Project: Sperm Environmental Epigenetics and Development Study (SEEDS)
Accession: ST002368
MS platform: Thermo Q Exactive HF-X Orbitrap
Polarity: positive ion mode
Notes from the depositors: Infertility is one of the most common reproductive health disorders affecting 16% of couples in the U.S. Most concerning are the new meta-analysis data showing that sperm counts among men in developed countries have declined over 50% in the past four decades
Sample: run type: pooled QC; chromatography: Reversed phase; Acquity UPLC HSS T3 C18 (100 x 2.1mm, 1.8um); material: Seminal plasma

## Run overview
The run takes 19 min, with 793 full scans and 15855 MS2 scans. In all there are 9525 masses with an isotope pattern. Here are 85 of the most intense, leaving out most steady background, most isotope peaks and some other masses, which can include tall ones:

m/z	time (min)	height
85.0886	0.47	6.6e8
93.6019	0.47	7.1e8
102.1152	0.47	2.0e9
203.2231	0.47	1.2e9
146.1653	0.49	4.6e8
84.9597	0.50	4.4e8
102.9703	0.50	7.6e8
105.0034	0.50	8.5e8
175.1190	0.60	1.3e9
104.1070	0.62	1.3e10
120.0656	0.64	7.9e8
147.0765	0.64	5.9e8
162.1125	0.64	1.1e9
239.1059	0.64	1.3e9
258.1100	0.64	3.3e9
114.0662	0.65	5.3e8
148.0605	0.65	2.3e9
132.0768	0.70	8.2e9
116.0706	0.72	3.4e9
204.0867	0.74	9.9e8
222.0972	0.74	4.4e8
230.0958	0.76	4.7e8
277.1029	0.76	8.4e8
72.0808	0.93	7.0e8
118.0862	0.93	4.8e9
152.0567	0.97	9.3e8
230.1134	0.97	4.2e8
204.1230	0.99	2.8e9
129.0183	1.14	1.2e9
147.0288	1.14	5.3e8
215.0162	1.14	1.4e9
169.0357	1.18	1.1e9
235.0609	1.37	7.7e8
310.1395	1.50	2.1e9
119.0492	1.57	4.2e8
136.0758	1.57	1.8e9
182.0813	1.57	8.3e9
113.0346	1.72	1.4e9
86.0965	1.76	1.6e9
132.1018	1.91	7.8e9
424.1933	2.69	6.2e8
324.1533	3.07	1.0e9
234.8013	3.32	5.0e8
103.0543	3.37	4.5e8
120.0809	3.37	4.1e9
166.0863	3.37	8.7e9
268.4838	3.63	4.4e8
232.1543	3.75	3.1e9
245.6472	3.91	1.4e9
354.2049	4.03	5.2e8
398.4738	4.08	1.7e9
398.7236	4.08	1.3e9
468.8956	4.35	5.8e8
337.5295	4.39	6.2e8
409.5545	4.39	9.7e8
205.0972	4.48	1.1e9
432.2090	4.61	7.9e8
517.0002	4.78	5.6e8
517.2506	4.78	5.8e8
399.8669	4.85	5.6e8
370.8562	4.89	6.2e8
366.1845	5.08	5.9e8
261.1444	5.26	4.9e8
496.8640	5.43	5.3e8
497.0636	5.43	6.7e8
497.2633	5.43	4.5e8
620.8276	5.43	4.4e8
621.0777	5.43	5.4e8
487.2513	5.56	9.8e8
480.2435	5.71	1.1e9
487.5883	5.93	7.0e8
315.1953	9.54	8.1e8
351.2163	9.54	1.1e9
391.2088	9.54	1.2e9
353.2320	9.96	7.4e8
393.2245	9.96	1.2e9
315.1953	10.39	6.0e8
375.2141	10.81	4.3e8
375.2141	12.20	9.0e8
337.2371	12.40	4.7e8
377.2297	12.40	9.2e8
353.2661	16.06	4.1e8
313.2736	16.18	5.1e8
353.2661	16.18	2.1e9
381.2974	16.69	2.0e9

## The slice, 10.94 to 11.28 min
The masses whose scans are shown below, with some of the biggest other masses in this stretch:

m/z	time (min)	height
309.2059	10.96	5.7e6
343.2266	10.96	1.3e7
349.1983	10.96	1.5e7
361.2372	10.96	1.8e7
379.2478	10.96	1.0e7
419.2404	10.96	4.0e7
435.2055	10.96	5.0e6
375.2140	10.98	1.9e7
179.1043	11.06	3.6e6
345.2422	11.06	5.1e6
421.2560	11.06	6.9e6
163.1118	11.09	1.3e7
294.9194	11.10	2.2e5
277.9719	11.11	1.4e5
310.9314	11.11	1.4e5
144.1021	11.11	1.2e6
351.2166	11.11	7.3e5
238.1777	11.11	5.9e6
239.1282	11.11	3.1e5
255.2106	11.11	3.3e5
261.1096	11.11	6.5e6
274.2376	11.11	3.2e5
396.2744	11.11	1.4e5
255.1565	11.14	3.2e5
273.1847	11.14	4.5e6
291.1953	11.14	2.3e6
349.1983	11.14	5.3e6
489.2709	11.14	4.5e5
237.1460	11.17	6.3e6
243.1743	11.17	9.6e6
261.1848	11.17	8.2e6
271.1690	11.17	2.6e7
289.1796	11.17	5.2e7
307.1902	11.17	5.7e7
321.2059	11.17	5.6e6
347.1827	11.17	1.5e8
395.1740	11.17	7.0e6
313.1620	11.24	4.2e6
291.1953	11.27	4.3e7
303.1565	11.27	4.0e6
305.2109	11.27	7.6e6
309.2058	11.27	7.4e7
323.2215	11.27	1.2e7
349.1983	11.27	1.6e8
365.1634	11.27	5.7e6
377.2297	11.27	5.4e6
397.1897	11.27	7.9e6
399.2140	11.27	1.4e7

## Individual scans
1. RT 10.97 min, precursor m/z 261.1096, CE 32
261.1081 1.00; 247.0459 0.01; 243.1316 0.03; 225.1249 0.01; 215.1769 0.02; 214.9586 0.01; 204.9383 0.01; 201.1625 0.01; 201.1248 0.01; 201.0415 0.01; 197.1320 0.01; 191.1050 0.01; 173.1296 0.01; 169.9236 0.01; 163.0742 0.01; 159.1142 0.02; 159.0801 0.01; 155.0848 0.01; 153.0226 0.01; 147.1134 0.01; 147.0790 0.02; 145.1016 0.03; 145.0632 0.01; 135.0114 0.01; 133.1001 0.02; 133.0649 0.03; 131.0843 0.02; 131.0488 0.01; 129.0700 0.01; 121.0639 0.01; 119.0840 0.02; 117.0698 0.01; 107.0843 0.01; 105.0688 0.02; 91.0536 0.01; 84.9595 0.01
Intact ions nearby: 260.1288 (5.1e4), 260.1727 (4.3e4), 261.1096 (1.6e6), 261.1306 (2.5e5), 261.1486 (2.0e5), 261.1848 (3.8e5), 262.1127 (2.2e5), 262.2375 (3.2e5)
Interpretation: Small ions: 147.1134 C6H15N2O2+, 145.1016 C11H13+, 117.0698 C9H9+.

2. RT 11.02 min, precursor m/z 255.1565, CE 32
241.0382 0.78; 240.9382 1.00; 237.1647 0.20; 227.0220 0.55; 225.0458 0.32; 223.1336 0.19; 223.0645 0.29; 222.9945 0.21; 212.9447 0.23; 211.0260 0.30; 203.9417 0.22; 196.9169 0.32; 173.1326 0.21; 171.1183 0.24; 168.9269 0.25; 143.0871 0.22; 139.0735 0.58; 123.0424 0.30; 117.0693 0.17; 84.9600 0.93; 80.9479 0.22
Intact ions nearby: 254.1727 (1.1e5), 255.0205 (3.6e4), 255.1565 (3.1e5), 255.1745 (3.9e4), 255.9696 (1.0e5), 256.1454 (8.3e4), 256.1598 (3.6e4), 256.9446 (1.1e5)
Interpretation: Ion formula probably C18H21O+. What was isolated is the M+2 isotope of that ion.

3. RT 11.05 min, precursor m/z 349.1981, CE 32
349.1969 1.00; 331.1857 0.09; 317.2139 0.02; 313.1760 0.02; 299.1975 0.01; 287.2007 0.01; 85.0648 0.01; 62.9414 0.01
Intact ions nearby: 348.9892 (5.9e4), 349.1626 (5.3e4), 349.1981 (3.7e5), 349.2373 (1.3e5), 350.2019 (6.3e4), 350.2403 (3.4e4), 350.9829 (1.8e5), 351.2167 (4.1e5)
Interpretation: Ion formula probably C18H30NaO5+. A better scan would help confirm this.

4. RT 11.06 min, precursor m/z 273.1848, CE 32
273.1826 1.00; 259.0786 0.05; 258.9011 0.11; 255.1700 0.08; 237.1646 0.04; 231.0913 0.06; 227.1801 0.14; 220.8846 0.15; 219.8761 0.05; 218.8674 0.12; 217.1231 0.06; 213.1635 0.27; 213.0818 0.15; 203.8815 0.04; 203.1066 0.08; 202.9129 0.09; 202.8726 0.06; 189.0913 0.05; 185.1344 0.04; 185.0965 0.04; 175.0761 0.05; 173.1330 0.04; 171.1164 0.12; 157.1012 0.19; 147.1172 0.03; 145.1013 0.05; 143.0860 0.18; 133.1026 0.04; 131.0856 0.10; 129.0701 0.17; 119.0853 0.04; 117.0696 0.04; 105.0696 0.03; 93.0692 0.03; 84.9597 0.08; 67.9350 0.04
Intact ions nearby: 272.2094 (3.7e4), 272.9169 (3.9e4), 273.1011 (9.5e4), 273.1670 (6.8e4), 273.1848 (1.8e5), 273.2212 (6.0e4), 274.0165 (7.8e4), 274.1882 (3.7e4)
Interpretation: Tentative formulas, best first: C18H25O2+ 0.80. If C18H25O2+: fragment formulas: 237.1646 C18H21+, 227.1801 C17H23+, 217.1231 C14H17O2+, 213.1635 C16H21+, 203.1066 C13H15O2+, 189.0913 C12H13O2+, 185.0965 C13H13O+, 175.0761 C11H11O2+, 173.1330 C13H17+, 171.1164 C13H15+, 157.1012 C12H13+, 147.1172 C11H15+, 145.1013 C11H13+, 143.0860 C11H11+, 131.0856 C10H11+, 129.0701 C10H9+, 119.0853 C9H11+, 117.0696 C9H9+, 105.0696 C8H9+, 93.0692 C7H9+. Mass differences fit CH2O2 to 227.1801, C2H4O2 to 213.1635. The spectrum may be mixed.

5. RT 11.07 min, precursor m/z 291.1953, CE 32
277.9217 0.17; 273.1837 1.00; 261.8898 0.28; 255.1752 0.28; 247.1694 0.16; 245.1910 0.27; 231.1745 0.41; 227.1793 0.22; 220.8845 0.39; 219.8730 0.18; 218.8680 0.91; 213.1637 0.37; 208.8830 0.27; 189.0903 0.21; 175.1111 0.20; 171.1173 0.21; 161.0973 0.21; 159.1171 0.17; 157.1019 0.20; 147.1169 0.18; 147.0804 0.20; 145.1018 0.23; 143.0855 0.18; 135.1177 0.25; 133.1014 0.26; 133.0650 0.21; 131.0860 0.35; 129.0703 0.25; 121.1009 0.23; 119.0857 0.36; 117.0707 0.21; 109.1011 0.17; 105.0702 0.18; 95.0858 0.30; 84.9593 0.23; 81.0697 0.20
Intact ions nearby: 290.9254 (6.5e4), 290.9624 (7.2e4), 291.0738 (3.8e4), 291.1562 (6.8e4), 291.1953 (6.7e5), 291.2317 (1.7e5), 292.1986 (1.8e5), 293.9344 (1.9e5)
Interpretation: Mass differences fit 2 H2O to 255.1752, CH2O2 to 245.1910, C2H4O2 to 231.1745, CH2O2 + H2O to 227.1793. Small ions: 171.1173 C13H15+, 159.1171 C12H15+, 147.1169 C11H15+, 145.1018 C11H13+, 143.0855 C11H11+, 133.1014 C10H13+, 131.0860 C10H11+, 129.0703 C10H9+, 121.1009 C9H13+, 119.0857 C9H11+, 109.1011 C8H13+, 105.0702 C8H9+, 95.0858 C7H11+, 81.0697 C6H9+.

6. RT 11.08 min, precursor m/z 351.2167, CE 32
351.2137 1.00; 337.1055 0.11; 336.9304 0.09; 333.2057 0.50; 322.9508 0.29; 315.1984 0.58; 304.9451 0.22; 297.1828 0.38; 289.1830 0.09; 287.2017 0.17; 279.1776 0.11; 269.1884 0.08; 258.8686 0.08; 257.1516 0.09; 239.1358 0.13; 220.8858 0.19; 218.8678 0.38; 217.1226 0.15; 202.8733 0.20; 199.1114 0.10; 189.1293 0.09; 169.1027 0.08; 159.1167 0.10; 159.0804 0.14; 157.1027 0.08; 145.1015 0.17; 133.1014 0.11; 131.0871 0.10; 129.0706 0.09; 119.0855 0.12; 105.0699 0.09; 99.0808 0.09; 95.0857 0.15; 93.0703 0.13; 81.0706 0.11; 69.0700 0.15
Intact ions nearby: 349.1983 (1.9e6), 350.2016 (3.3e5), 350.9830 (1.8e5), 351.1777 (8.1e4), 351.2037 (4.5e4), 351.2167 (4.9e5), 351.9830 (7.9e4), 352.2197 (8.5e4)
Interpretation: Mass differences fit H2O to 333.2057, CH2O2 + H2O to 287.2017. Small ions: 159.1167 C12H15+, 145.1015 C11H13+, 133.1014 C10H13+, 129.0706 C10H9+, 119.0855 C9H11+, 105.0699 C8H9+, 99.0808 C6H11O+, 95.0857 C7H11+, 93.0703 C7H9+, 69.0700 C5H9+.

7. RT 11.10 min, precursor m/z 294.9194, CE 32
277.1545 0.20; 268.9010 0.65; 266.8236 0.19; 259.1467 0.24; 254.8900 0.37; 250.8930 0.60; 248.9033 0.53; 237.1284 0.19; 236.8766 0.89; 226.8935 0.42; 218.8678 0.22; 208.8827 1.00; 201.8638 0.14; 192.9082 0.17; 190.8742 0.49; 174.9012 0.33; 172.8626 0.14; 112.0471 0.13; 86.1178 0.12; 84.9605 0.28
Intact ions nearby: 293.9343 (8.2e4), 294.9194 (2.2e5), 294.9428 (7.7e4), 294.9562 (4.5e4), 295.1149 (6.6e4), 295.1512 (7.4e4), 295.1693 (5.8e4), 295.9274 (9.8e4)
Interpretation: Reads as inorganic or metal-containing ion. The spectrum may be mixed.

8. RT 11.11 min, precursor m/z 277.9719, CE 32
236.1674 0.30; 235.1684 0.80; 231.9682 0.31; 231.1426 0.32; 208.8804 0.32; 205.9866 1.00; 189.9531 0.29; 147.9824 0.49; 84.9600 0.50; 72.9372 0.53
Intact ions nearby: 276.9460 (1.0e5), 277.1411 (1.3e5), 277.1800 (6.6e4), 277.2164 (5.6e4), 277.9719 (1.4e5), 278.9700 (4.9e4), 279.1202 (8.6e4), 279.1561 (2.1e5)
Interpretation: Reads as inorganic or metal-containing ion.

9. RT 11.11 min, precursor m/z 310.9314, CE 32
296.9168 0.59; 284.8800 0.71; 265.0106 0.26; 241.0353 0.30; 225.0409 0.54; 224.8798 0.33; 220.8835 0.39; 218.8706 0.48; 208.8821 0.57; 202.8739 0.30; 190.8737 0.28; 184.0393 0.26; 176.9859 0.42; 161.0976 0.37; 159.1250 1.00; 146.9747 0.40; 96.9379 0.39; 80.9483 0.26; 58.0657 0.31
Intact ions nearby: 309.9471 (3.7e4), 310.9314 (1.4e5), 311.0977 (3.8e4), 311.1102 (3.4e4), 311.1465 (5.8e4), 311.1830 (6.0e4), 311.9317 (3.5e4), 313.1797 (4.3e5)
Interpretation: Reads as inorganic or metal-containing ion. The spectrum may be mixed.

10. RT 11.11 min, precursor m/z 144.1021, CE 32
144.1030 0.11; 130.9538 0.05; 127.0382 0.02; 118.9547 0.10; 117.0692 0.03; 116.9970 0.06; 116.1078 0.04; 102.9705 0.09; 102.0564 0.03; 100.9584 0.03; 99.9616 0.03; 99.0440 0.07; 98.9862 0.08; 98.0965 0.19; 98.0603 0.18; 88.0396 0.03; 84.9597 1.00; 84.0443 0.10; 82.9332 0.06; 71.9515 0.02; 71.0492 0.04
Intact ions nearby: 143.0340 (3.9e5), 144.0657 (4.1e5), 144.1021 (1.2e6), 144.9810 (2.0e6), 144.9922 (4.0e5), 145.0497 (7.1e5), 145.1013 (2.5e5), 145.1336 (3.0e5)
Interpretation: Composition C7H14NO2+; not identified further. Much of the strong signal is not assigned to this ion.

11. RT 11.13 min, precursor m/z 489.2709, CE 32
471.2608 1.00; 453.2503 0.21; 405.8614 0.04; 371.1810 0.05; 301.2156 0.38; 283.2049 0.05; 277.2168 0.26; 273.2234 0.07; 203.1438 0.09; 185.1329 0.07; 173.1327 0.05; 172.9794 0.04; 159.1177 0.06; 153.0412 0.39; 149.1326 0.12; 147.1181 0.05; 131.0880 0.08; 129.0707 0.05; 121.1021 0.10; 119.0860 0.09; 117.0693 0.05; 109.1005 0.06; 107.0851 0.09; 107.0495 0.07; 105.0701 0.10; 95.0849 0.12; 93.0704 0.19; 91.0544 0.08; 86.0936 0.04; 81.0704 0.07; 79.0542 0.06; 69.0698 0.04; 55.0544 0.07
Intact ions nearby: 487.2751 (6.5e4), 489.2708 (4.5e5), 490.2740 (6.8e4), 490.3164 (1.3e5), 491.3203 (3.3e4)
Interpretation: Likely formula C25H36N4O6 ([M+H]+, ion C25H37N4O6+).
Peaks: m/z 471.2608 C25H35N4O5+ loss of H2O; m/z 453.2503 C25H33N4O4+ loss of 2 H2O; m/z 301.2156 C20H29O2+; m/z 277.2168 C18H29O2+; m/z 203.1438 C14H19O+; m/z 185.1329 C14H17+; m/z 173.1327 C13H17+; m/z 159.1177 C12H15+; m/z 153.0412 C5H5N4O2+; m/z 149.1326 C11H17+; m/z 129.0707 C10H9+; m/z 121.1021 C9H13+; m/z 119.0860 C9H11+; m/z 117.0693 C9H9+; m/z 109.1005 C8H13+; m/z 107.0851 C8H11+; m/z 107.0495 C7H7O+; m/z 105.0701 C8H9+; m/z 95.0849 C7H11+; m/z 93.0704 C7H9+; m/z 91.0544 C7H7+; m/z 81.0704 C6H9+; m/z 79.0542 C6H7+; m/z 69.0698 C5H9+; m/z 55.0544 C4H7+

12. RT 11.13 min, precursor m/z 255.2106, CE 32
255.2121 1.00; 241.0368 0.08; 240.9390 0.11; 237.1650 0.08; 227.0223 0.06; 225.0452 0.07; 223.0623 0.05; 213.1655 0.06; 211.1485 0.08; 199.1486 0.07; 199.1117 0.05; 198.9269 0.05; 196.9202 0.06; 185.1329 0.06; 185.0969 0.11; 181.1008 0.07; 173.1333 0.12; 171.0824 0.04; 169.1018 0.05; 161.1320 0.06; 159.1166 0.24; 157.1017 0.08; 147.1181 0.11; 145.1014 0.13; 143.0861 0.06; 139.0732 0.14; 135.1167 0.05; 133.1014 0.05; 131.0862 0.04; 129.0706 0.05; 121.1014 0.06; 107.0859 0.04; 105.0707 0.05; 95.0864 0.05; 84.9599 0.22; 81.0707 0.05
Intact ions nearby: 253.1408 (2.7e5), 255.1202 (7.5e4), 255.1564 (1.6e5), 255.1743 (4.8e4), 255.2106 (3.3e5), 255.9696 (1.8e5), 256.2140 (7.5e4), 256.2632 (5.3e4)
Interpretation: Ion formula probably C19H27+. Another ion of the same compound would help confirm this.

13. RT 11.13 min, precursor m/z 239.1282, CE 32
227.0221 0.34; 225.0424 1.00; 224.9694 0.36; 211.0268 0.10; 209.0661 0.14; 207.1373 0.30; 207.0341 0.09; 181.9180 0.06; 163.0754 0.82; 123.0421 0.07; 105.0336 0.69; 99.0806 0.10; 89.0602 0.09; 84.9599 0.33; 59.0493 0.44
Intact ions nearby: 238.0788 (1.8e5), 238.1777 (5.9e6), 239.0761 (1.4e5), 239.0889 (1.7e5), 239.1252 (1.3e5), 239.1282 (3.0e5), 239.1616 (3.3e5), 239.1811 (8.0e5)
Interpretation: Ion formula probably C13H19O4+. The call may need more than this one scan. The spectrum may be mixed.

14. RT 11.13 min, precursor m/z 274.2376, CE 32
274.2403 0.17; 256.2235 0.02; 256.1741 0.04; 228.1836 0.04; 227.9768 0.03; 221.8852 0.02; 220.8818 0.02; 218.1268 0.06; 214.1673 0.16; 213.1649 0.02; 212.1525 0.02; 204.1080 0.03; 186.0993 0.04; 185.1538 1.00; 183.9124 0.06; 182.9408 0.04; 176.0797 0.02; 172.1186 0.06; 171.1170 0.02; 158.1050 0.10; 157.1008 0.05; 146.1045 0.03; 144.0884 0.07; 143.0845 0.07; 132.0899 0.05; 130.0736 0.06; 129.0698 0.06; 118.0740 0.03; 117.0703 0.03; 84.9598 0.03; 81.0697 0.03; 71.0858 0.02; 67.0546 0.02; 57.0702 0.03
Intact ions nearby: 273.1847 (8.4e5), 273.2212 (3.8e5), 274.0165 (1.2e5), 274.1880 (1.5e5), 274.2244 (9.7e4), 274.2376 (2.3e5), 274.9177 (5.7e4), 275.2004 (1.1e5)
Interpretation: Likely formula C15H32NO3 ([M]+, ion C15H32NO3+). A better scan would help confirm this. The spectrum may be mixed.
Peaks: m/z 274.2403 C15H32NO3+ precursor; m/z 185.1538 C11H21O2+ loss of C4H11NO
Candidates for C15H32NO3 [M]+, with the chance of each: 10% CCCCCCCCC(=O)OCC[N+](C)(C)CCO (in silico); 90% other

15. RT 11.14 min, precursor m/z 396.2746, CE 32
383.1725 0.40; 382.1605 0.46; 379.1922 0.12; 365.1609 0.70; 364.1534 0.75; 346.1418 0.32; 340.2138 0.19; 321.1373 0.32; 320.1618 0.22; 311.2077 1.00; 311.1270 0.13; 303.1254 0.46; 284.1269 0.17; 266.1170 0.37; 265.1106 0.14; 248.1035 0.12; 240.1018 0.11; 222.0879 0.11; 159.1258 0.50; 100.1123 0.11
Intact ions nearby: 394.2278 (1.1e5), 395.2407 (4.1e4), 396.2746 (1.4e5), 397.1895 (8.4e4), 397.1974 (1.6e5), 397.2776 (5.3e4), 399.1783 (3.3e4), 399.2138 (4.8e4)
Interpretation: Ion formula probably C22H38NO5+. Another ion of the same compound would help confirm this. Much of the strong signal is not assigned to this ion.

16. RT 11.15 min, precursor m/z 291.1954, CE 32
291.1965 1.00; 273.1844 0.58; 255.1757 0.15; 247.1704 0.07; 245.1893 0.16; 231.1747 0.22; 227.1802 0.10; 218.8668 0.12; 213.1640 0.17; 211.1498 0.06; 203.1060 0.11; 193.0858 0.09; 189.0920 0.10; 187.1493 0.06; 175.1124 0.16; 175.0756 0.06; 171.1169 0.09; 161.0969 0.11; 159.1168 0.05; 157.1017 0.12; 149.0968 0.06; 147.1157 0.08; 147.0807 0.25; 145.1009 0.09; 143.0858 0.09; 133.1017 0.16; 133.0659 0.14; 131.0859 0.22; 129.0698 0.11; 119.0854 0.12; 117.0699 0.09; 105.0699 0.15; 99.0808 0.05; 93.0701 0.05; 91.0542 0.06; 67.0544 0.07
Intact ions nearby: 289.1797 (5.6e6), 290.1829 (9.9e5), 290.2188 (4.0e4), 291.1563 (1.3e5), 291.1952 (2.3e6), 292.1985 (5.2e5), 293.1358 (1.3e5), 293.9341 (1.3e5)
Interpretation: Level 3: related to the [M+H-H2O]+ ion of 12,15-dihydroxy-7-methyl-8-oxabicyclo[11.3.0]hexadeca-2,10-dien-9-one, CC1CCCC=CC2CC(O)CC2C(O)C=CC(=O)O1, with +C2H4 (+28.0313 Da). Ion formula C18H27O3+. The formula is firmer than the structure.
Peaks: m/z 291.1965 C18H27O3+ precursor; m/z 273.1844 C18H25O2+ loss of H2O; m/z 245.1893 C17H25O+ loss of CH2O2; m/z 231.1747 C16H23O+ loss of C2H4O2; m/z 227.1802 C17H23+ loss of CH2O2 + H2O; m/z 213.1640 C16H21+ loss of C2H6O3; m/z 203.1060 C13H15O2+ loss of C5H12O; m/z 189.0920 C12H13O2+; m/z 175.1124 C12H15O+; m/z 175.0756 C11H11O2+; m/z 171.1169 C13H15+; m/z 161.0969 C11H13O+; m/z 159.1168 C12H15+; m/z 157.1017 C12H13+; m/z 147.0807 C10H11O+; m/z 145.1009 C11H13+; m/z 143.0858 C11H11+; m/z 133.1017 C10H13+; m/z 133.0659 C9H9O+; m/z 131.0859 C10H11+; m/z 129.0698 C10H9+; m/z 119.0854 C9H11+; m/z 117.0699 C9H9+; m/z 105.0699 C8H9+; m/z 93.0701 C7H9+; m/z 91.0542 C7H7+; m/z 67.0544 C5H7+

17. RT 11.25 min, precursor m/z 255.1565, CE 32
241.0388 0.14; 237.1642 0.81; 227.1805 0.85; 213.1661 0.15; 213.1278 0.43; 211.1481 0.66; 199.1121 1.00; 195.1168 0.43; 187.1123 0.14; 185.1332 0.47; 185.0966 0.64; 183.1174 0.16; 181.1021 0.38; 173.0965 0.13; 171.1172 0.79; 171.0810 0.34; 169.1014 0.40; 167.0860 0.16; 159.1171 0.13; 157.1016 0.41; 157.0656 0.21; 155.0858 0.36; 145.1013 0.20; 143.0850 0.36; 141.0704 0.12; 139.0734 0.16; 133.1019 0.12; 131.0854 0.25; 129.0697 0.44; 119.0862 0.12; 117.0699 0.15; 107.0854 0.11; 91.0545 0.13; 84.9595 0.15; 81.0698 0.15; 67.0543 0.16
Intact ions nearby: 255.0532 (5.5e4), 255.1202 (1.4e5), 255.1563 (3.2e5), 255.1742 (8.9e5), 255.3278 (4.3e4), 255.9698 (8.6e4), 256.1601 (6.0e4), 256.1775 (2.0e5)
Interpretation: No confident match or formula. The spectrum may be mixed.

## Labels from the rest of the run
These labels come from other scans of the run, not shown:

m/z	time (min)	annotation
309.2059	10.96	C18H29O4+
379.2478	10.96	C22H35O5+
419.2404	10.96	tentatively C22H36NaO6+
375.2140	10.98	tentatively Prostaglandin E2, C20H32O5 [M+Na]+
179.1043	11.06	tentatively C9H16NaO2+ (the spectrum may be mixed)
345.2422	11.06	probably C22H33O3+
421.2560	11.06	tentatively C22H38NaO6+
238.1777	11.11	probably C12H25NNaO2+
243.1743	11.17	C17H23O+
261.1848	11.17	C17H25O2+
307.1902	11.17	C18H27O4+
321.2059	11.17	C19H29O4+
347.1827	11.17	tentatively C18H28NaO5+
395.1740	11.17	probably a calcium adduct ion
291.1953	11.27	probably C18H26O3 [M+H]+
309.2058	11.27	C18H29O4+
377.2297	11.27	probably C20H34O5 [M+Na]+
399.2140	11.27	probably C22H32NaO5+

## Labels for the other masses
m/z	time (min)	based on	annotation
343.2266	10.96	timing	probably [M+H-2H2O]+ of the molecule that gives 379.2478 (C22H34O5)
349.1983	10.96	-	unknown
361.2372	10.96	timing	probably [M+H-H2O]+ of the molecule that gives 379.2478 (C22H34O5)
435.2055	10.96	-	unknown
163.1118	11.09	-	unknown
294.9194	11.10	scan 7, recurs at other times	probably an inorganic or metal-containing ion (perhaps background, or a peak's tail)
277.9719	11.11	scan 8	probably an inorganic or metal-containing ion
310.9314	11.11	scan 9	probably an inorganic or metal-containing ion
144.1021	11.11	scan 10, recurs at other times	probably C7H14NO2+ (the spectrum may be mixed) (perhaps background, or a peak's tail)
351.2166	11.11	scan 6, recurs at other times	unknown (perhaps background, or a peak's tail)
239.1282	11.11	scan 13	tentatively C13H19O4+ (the spectrum may be mixed)
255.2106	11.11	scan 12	tentatively C19H27+
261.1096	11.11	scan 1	unknown
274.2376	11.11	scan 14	probably C15H32NO3 [M]+ (the spectrum may be mixed)
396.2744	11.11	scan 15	tentatively C22H38NO5+ (the spectrum may be mixed)
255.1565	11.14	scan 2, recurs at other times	perhaps an isotope peak of C18H21O+ (perhaps background, or a peak's tail)
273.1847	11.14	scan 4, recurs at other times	unknown (perhaps background, or a peak's tail)
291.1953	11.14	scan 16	C18H27O3+
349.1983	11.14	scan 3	tentatively C18H30NaO5+
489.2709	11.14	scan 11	probably C25H36N4O6 [M+H]+
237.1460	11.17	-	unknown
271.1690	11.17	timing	probably [M+H-2H2O]+ of the molecule that gives 307.1902 (C18H26O4)
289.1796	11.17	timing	probably [M+H-H2O]+ of the molecule that gives 307.1902 (C18H26O4)
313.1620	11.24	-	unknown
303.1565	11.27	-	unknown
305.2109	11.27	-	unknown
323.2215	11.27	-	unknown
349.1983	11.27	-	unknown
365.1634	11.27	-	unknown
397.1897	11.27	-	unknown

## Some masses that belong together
- At 10.96 min, 3 masses probably come from one molecule, C22H34O5: 379.2478 [M+H]+, 361.2372 [M+H-H2O]+ and 343.2266 [M+H-2H2O]+.
- At 11.17 min, 3 masses probably come from one molecule, C18H26O4: 307.1902 [M+H]+, 289.1796 [M+H-H2O]+ and 271.1690 [M+H-2H2O]+.